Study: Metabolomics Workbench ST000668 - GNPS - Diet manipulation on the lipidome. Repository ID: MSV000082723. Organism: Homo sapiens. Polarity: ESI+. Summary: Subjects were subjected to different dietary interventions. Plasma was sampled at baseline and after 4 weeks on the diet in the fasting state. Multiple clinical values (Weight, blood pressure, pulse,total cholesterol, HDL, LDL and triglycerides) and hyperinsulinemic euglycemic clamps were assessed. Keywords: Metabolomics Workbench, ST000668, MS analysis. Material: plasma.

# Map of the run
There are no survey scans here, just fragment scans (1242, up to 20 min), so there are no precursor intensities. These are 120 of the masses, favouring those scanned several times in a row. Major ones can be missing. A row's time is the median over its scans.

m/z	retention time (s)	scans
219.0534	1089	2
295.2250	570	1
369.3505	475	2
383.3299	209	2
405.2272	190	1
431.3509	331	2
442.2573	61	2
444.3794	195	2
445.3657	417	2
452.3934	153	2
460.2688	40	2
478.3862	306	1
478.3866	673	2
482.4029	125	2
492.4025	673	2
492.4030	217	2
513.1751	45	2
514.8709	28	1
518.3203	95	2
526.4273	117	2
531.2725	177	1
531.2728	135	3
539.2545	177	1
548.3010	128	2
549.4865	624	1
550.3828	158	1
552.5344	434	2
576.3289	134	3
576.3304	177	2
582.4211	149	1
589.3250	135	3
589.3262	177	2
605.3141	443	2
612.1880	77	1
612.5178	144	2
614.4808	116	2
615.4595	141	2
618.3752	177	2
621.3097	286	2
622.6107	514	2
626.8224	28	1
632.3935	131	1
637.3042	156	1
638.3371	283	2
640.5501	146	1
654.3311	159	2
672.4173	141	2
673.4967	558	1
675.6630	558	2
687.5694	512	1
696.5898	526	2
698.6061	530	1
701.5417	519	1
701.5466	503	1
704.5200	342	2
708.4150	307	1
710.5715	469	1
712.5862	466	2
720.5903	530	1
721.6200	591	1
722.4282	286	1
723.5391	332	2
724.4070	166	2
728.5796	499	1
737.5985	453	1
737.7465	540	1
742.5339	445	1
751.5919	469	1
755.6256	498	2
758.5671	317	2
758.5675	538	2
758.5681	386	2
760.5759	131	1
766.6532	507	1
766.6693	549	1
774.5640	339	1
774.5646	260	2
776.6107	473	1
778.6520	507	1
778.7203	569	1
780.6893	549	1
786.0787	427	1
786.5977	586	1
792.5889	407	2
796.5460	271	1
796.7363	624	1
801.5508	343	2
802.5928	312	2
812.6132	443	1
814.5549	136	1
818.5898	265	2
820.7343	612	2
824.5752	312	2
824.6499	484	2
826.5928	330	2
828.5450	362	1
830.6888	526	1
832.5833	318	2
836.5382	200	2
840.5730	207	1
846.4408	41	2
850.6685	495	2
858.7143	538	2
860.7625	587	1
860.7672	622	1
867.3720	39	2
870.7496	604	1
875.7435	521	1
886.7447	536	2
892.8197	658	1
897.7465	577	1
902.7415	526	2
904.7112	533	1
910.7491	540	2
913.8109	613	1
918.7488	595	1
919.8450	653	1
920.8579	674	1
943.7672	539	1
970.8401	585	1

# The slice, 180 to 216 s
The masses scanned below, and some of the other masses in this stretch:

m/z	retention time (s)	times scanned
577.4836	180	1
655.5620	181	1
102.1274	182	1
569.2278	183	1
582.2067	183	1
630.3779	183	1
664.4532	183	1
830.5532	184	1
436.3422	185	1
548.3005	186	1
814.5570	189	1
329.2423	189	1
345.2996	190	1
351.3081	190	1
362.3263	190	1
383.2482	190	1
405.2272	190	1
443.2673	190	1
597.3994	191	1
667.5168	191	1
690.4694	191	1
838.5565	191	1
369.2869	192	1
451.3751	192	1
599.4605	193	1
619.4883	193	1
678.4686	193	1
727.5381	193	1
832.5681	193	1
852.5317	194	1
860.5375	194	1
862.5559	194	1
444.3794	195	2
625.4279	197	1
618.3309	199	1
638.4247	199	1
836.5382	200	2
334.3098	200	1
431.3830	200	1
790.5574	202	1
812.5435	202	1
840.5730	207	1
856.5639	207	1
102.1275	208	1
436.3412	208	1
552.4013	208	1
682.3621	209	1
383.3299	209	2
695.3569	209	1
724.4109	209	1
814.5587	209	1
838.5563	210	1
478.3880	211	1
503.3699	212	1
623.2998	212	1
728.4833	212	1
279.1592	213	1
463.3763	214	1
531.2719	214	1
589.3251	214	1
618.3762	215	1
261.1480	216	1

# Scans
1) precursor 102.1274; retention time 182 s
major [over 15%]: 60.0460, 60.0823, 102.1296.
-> Tentative composition C6H16N+. Some main peaks are unassigned, so the spectrum may be mixed.

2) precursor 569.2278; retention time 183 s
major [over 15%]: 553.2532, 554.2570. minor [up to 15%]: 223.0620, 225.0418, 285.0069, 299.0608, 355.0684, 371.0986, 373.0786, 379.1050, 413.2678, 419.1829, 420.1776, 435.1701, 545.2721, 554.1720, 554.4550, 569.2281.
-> Tentative composition C33H38KO6+. This ion alone may not settle the call. Some main peaks are unassigned, so the spectrum may be mixed.

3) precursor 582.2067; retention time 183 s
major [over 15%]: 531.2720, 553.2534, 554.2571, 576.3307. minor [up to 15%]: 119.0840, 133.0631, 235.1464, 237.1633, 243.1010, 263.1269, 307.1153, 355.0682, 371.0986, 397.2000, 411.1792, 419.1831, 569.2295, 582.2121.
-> Likely siloxane background ion. This scan alone may not settle the call.

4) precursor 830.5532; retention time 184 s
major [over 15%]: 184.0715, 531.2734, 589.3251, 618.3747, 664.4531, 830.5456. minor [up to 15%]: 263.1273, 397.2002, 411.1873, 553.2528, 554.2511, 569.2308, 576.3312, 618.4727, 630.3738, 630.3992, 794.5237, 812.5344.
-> Tentative composition C44H81NO11P+.
Annotated peaks: 184.0715 C5H15NO4P+ | 263.1273 C15H19O4+ | 531.2734 C26H44O9P+ | 576.3312 C28H51NO9P+ | 618.3747 C31H57NO9P+ | 618.4727 C37H64NO6+ | 630.3738 C32H57NO9P+ | 630.3992 C29H61NO11P+ | 830.5456 C44H81NO11P+ (precursor)

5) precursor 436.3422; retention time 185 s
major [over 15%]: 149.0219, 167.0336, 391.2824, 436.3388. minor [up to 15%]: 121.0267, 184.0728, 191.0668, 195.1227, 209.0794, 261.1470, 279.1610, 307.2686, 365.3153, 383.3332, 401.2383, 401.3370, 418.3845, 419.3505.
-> Tentatively Diisononyl phthalate, CC(C)CCCCCCOC(=O)c1ccccc1C(=O)OCCCCCCC(C)C or a related isomer (C26H42O4, [M+NH4]+). Class: Benzene and substituted derivatives. This scan alone may not settle the call.
Annotated peaks: 149.0219 C8H5O3+ | 167.0336 C8H7O4+ | 209.0794 C11H13O4+ | 391.2824 C24H39O4+ loss of C2H7N | 436.3388 C26H46NO4+ (precursor)
Possible structures for C26H42O4 [M+NH4]+ (probability): Diisononyl phthalate, CC(C)CCCCCCOC(=O)c1ccccc1C(=O)OCCCCCCC(C)C 0.21 | Octyl decyl phthalate, CCCCCCCCCCOC(=O)c1ccccc1C(=O)OCCCCCCCC 0.06 | Dinonyl phthalate, CCCCCCCCCOC(=O)c1ccccc1C(=O)OCCCCCCCCC 0.04 | not listed 0.69

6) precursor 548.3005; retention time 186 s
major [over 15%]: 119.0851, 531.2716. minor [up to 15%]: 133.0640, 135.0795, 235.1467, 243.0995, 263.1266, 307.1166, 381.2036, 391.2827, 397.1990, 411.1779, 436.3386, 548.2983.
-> C33H42NO6+; most likely C33H38O6 as [M+NH4]+. No structure assigned.
Annotated peaks: 119.0851 C9H11+ | 133.0640 C9H9O+ | 263.1266 C15H19O4+ | 397.1990 C24H29O5+ loss of C9H13NO | 411.1779 C24H27O6+ loss of C9H15N | 531.2716 C33H39O6+ loss of NH3 | 548.2983 C33H42NO6+ (precursor)

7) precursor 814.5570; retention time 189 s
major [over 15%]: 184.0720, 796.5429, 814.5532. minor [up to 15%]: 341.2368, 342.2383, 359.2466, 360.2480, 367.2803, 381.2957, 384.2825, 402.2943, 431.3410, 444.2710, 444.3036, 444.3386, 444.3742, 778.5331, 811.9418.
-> Tentative composition C44H81NO10P+. Class: Glycerophospholipids.
Annotated peaks: 184.0720 C5H15NO4P+ | 342.2383 C15H37NO5P+ | 778.5331 C44H77NO8P+ loss of 2 H2O | 796.5429 C44H79NO9P+ loss of H2O | 814.5532 C44H81NO10P+ (precursor)

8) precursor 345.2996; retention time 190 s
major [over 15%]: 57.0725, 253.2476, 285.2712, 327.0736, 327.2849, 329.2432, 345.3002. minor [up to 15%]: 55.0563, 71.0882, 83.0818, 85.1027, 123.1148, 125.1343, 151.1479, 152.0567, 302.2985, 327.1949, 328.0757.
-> Ion formula C20H41O4+; adduct and structure open. This scan alone may not settle the call. Some main peaks are unassigned, so the spectrum may be mixed.

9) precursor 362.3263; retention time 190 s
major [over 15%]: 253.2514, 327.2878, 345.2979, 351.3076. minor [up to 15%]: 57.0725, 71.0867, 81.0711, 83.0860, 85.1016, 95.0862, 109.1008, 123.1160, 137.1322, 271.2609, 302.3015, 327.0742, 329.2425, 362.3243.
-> Probably MG 17:0, C20H40O4, as [M+NH4]+.
Annotated peaks: 253.2514 C17H33O+ | 271.2609 C17H35O2+ loss of C3H9NO2 | 327.2878 C20H39O3+ loss of H2O + NH3 | 345.2979 C20H41O4+ loss of NH3 | 362.3243 C20H44NO4+ (precursor)

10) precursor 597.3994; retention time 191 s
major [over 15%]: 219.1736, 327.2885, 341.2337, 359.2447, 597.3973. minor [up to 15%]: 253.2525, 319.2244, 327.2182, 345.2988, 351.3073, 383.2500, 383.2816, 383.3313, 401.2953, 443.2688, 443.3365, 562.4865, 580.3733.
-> [M+NH4]+ of C34H49N3O5; best candidate, uncertain: Cn1c(=O)n(Cc2cc(C(C)(C)C)c(O)c(C(C)(C)C)c2)c(=O)n(Cc2cc(C(C)(C)C)c(O)c(C(C)(C)C)c2)c1=O. Class: Benzene and substituted derivatives.
Annotated peaks: 219.1736 C15H23O+ | 327.2885 C20H39O3+ | 383.2816 C23H35N4O+ | 383.3313 C27H43O+ | 401.2953 C28H37N2+ loss of C6H16N2O5 | 443.3365 C26H43N4O2+ loss of C8H10O3 | 597.3973 C34H53N4O5+ (precursor)
Possible structures for C34H49N3O5 [M+NH4]+ (probability): Cn1c(=O)n(Cc2cc(C(C)(C)C)c(O)c(C(C)(C)C)c2)c(=O)n(Cc2cc(C(C)(C)C)c(O)c(C(C)(C)C)c2)c1=O 0.62 | not listed 0.38

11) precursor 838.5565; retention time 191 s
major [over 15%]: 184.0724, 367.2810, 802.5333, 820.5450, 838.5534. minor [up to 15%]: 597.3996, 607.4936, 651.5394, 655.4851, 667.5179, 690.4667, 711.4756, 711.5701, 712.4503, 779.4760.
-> Tentatively the lipid PC 38:6;O2 (C46H80NO10P, [M+H]+). This scan alone may not settle the call.
Annotated peaks: 184.0724 C5H15NO4P+ | 367.2810 C22H39O4+ | 802.5333 C46H77NO8P+ loss of 2 H2O | 820.5450 C46H79NO9P+ loss of H2O | 838.5534 C46H81NO10P+ (precursor)

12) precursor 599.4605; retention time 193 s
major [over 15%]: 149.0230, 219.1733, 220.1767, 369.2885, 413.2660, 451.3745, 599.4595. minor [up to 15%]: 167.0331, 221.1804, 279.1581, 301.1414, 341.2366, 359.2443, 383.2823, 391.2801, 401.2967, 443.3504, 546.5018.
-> Tentative composition C36H64NaO5+. This ion alone may not settle the call.
Annotated peaks: 149.0230 C8H5O3+ | 167.0331 C8H7O4+ | 219.1733 C15H23O+ | 391.2801 C22H40NaO4+ | 413.2660 C24H38NaO4+ loss of C12H26O | 599.4595 C36H64NaO5+ (precursor)

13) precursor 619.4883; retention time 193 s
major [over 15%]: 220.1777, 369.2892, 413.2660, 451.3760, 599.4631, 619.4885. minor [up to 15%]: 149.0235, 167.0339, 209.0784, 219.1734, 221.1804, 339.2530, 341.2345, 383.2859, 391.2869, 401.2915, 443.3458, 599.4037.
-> Tentative composition C36H68NaO6+. This ion alone may not settle the call.

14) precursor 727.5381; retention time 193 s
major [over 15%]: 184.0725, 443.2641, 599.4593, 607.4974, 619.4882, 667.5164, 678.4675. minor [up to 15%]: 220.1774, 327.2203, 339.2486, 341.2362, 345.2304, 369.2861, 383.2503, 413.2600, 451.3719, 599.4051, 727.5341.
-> Neutral losses: C2H4O2 to 667.5164. Formula candidates: C40H76N2O7P+, score 0.08. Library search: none.

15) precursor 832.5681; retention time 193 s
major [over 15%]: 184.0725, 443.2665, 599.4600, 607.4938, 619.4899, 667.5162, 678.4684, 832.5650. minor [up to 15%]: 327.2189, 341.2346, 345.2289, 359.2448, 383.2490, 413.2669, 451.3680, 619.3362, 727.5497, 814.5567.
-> Tentative composition C44H83NO11P+. This ion alone may not settle the call.
Annotated peaks: 184.0725 C5H15NO4P+ | 341.2346 C22H31NO2+• | 599.4600 C31H68O8P+ | 607.4938 C37H67O6+ | 619.4899 C38H67O6+ | 678.4684 C35H69NO9P+ loss of C9H14O2 | 727.5497 C38H80O10P+ loss of C6H3NO | 814.5567 C44H81NO10P+ loss of H2O | 832.5650 C44H83NO11P+ (precursor)

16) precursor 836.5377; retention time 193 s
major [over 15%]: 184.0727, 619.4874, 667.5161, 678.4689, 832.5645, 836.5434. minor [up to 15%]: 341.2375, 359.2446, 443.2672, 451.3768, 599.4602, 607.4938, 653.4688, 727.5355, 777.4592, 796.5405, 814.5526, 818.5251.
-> Tentative composition C44H80NNaO10P+. This ion alone may not settle the call.
Annotated peaks: 818.5251 C44H78NNaO9P+ loss of H2O | 836.5434 C44H80NNaO10P+ (precursor)

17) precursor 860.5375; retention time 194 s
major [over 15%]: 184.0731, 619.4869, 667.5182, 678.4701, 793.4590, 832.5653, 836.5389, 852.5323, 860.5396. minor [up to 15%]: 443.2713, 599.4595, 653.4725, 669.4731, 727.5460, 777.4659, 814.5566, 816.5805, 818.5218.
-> Elutes with scan 11, and the two masses fit one molecule, C46H80NO10P, as [M+H]+ there and [M+Na]+ here. That would make the ion C46H80NNaO10P+.

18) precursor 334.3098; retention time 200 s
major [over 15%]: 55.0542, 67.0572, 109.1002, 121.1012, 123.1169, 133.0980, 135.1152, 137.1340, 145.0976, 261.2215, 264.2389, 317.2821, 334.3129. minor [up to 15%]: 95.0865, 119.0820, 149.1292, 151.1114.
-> Neutral losses: NH3 to 317.2821. Fragments with one fitting formula: 123.1169 C9H15+, 121.1012 C9H13+, 95.0865 C7H11+, 55.0542 C4H7+. Formula: undetermined. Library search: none.

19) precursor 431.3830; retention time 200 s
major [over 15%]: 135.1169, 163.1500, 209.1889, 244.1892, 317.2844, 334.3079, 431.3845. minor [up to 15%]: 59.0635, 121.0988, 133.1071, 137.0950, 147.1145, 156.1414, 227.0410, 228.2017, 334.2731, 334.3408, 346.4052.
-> Fragments with one fitting formula: 135.1169 C10H15+. Formula candidates: C24H51N2O4+, score 0.33. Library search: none.

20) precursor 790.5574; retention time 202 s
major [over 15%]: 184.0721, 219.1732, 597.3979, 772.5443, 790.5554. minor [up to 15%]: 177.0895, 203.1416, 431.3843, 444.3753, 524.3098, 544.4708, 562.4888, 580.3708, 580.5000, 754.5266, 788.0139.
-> Tentative composition C42H81NO10P+. This scan alone may not settle the call.
Annotated peaks: 177.0895 C11H13O2+ | 184.0721 C5H15NO4P+ | 219.1732 C15H23O+ | 772.5443 C42H79NO9P+ loss of H2O | 790.5554 C42H81NO10P+ (precursor)

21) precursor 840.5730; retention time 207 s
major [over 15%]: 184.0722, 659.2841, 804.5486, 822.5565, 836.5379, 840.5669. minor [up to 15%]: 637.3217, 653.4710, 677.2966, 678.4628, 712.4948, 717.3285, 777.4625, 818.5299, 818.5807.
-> Tentative composition C46H83NO10P+. Some main peaks are unassigned, so the spectrum may be mixed.

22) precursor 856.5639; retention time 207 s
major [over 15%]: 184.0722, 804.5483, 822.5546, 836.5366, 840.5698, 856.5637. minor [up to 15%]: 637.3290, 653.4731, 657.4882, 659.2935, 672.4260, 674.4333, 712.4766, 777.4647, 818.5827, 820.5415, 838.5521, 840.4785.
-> Tentative composition C46H83NO11P+.

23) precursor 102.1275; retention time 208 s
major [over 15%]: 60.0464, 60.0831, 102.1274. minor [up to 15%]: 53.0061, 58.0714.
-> Tentative composition C6H16N+. Some main peaks are unassigned, so the spectrum may be mixed.

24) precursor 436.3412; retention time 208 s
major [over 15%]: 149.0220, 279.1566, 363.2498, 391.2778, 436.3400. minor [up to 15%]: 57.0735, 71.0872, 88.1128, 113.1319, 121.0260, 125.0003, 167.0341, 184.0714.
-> C26H46NO4+; most likely C26H42O4 as [M+NH4]+. No structure assigned. Class: Benzene and substituted derivatives.
Annotated peaks: 149.0220 C8H5O3+ | 167.0341 C8H7O4+ | 279.1566 C16H23O4+ loss of C10H23N | 363.2498 C22H35O4+ loss of C4H11N | 436.3400 C26H46NO4+ (precursor)
Possible structures for C26H42O4 [M+NH4]+ (probability): Dinonyl phthalate, CCCCCCCCCOC(=O)c1ccccc1C(=O)OCCCCCCCCC 0.11 | Octyl decyl phthalate, CCCCCCCCCCOC(=O)c1ccccc1C(=O)OCCCCCCCC 0.05 | 1-O-heptyl 2-O-undecyl benzene-1,2-dicarboxylate, CCCCCCCCCCCOC(=O)c1ccccc1C(=O)OCCCCCCC 0.04 | bis(2-ethylheptyl) benzene-1,2-dicarboxylate, CCCCCC(CC)COC(=O)c1ccccc1C(=O)OCC(CC)CCCCC 0.03 | not listed 0.77

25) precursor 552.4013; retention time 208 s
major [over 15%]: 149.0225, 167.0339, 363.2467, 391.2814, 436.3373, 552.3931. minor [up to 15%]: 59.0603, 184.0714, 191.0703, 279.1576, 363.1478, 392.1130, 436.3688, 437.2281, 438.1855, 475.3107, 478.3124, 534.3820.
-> Tentatively the lipid LPC 20:0 (C28H58NO7P, [M+H]+). This scan alone may not settle the call.
Annotated peaks: 149.0225 C8H5O3+ | 167.0339 C8H7O4+ | 191.0703 C11H11O3+ | 279.1576 C16H23O4+

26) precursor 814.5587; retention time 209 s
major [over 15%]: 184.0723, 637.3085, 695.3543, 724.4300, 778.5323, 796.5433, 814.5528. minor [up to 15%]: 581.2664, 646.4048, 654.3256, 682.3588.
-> Tentatively the lipid PC O-36:5;O3 (C44H80NO10P, [M+H]+).
Annotated peaks: 184.0723 C5H15NO4P+ | 646.4048 C33H61NO9P+ loss of C11H20O | 778.5323 C44H77NO8P+ loss of 2 H2O | 796.5433 C44H79NO9P+ loss of H2O | 814.5528 C44H81NO10P+ (precursor)

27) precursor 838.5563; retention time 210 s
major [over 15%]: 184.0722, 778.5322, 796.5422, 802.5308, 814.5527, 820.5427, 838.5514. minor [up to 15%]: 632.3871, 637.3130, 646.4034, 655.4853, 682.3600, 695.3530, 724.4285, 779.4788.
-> Probably PC 38:6;O2, C46H80NO10P, as [M+H]+.
Annotated peaks: 184.0722 C5H15NO4P+ | 646.4034 C33H61NO9P+ loss of C13H20O | 724.4285 C39H65O10P+• | 778.5322 C44H77NO8P+ loss of C2H4O2 | 796.5422 C44H79NO9P+ loss of C2H2O | 802.5308 C46H77NO8P+ loss of 2 H2O | 820.5427 C46H79NO9P+ loss of H2O | 838.5514 C46H81NO10P+ (precursor)

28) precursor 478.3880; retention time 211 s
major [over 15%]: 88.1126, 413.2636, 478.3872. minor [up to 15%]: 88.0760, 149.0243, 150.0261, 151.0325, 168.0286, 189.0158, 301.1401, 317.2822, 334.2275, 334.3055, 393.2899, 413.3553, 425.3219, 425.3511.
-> Tentative composition C29H52NO4+. This scan alone may not settle the call. Some main peaks are unassigned, so the spectrum may be mixed.

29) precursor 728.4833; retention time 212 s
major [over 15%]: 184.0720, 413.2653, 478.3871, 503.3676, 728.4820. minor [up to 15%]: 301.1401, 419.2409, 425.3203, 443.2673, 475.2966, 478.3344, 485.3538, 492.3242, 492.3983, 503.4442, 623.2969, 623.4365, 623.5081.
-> Tentatively the lipid PS O-33:4 (C39H70NO9P, [M+H]+).
Annotated peaks: 184.0720 C5H15NO4P+ | 413.2653 C19H42O7P+ | 478.3871 C29H52NO4+ | 503.3676 C31H52O3P+ | 503.4442 C33H59O3+ | 728.4820 C39H71NO9P+ (precursor)

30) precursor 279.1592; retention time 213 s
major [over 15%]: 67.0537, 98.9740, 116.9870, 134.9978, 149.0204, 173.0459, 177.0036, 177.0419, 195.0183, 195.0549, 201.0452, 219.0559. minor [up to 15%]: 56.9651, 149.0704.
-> Ion formula C16H23O4+; adduct and structure open. Some main peaks are unassigned, so the spectrum may be mixed.

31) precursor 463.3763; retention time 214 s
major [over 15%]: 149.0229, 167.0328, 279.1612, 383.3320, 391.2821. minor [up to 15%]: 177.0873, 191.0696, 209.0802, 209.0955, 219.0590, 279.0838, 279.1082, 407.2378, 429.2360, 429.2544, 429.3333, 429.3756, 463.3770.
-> Tentative composition C29H51O4+.
Annotated peaks: 149.0229 C8H5O3+ | 167.0328 C8H7O4+ | 191.0696 C11H11O3+ | 209.0802 C11H13O4+ | 383.3320 C27H43O+ | 391.2821 C24H39O4+ loss of C5H12 | 463.3770 C29H51O4+ (precursor)

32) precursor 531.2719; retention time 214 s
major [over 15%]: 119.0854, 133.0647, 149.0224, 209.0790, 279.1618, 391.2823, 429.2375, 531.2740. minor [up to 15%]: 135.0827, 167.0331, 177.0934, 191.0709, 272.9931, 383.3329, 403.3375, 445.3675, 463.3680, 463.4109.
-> Fragments with one fitting formula: 119.0854 C9H11+. Formula candidates: C28H44NaO6S+, score 0.09; C25H43N2O8S+, score 0.09. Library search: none.

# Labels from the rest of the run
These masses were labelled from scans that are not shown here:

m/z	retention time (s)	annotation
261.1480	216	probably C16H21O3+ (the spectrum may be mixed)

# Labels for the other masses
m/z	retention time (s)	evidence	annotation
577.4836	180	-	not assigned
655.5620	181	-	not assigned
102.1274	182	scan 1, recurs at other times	tentatively C6H16N+ (the spectrum may be mixed) (perhaps background, or a peak's tail)
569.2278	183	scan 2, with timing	probably [M+K]+ of the molecule that gives 548.3005 (C33H38O6)
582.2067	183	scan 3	probably a siloxane background ion
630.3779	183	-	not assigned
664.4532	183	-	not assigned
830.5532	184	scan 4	tentatively C44H81NO11P+
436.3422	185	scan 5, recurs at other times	tentatively Diisononyl phthalate or an isomer, C26H42O4 [M+NH4]+, usually a lab contaminant (perhaps background, or a peak's tail)
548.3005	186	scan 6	probably C33H38O6 [M+NH4]+
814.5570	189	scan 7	tentatively C44H81NO10P+
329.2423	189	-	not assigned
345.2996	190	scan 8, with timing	probably [M+H]+ of the molecule that gives 362.3263 (likely MG 17:0)
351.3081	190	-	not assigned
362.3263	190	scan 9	likely MG 17:0, C20H40O4 [M+NH4]+
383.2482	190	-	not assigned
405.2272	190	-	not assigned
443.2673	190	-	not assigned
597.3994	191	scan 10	tentatively Cn1c(=O)n(Cc2cc(C(C)(C)C)c(O)c(C(C)(C)C)c2)c(=O)n(Cc2cc(C(C)(C)C)c(O)c(C(C)(C)C)c2)c1=O, C34H49N3O5 [M+NH4]+, usually a lab contaminant
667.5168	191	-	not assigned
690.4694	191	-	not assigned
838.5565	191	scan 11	tentatively PC 38:6;O2, C46H80NO10P [M+H]+
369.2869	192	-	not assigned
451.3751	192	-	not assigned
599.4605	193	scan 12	tentatively C36H64NaO5+
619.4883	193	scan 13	tentatively C36H68NaO6+
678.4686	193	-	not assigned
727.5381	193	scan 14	not assigned
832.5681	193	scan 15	tentatively C44H83NO11P+
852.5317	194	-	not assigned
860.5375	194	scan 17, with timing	probably [M+Na]+ of the molecule that gives 838.5565 (tentatively PC 38:6;O2)
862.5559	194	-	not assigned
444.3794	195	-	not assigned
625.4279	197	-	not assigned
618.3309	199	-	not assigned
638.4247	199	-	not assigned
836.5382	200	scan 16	tentatively C44H80NNaO10P+
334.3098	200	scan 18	not assigned
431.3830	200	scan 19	not assigned
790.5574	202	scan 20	tentatively C42H81NO10P+
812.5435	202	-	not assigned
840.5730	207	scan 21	tentatively C46H83NO10P+ (the spectrum may be mixed)
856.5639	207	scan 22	tentatively C46H83NO11P+
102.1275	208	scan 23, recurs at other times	tentatively C6H16N+ (the spectrum may be mixed) (perhaps background, or a peak's tail)
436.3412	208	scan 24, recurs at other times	probably C26H42O4 [M+NH4]+ (perhaps background, or a peak's tail)
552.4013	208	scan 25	tentatively LPC 20:0, C28H58NO7P [M+H]+
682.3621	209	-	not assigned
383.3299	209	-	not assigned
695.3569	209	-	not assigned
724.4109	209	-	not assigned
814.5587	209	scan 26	tentatively PC O-36:5;O3, C44H80NO10P [M+H]+
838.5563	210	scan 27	likely PC 38:6;O2, C46H80NO10P [M+H]+
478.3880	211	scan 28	tentatively C29H52NO4+ (the spectrum may be mixed)
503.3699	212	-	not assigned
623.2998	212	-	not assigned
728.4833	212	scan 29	tentatively PS O-33:4, C39H70NO9P [M+H]+
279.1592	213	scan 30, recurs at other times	probably C16H23O4+ (the spectrum may be mixed) (perhaps background, or a peak's tail)
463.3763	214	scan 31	tentatively C29H51O4+
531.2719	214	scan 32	not assigned
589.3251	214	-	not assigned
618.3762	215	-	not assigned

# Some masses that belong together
- At 186 s, 2 masses probably come from one molecule, C33H38O6: 548.3005 [M+NH4]+ and 569.2278 [M+K]+.
- At 190 s, 2 masses probably come from one molecule, likely MG 17:0 (C20H40O4): 362.3263 [M+NH4]+ and 345.2996 [M+H]+.
- At 191 s, 2 masses probably come from one molecule, tentatively PC 38:6;O2 (C46H80NO10P): 838.5565 [M+H]+ and 860.5375 [M+Na]+.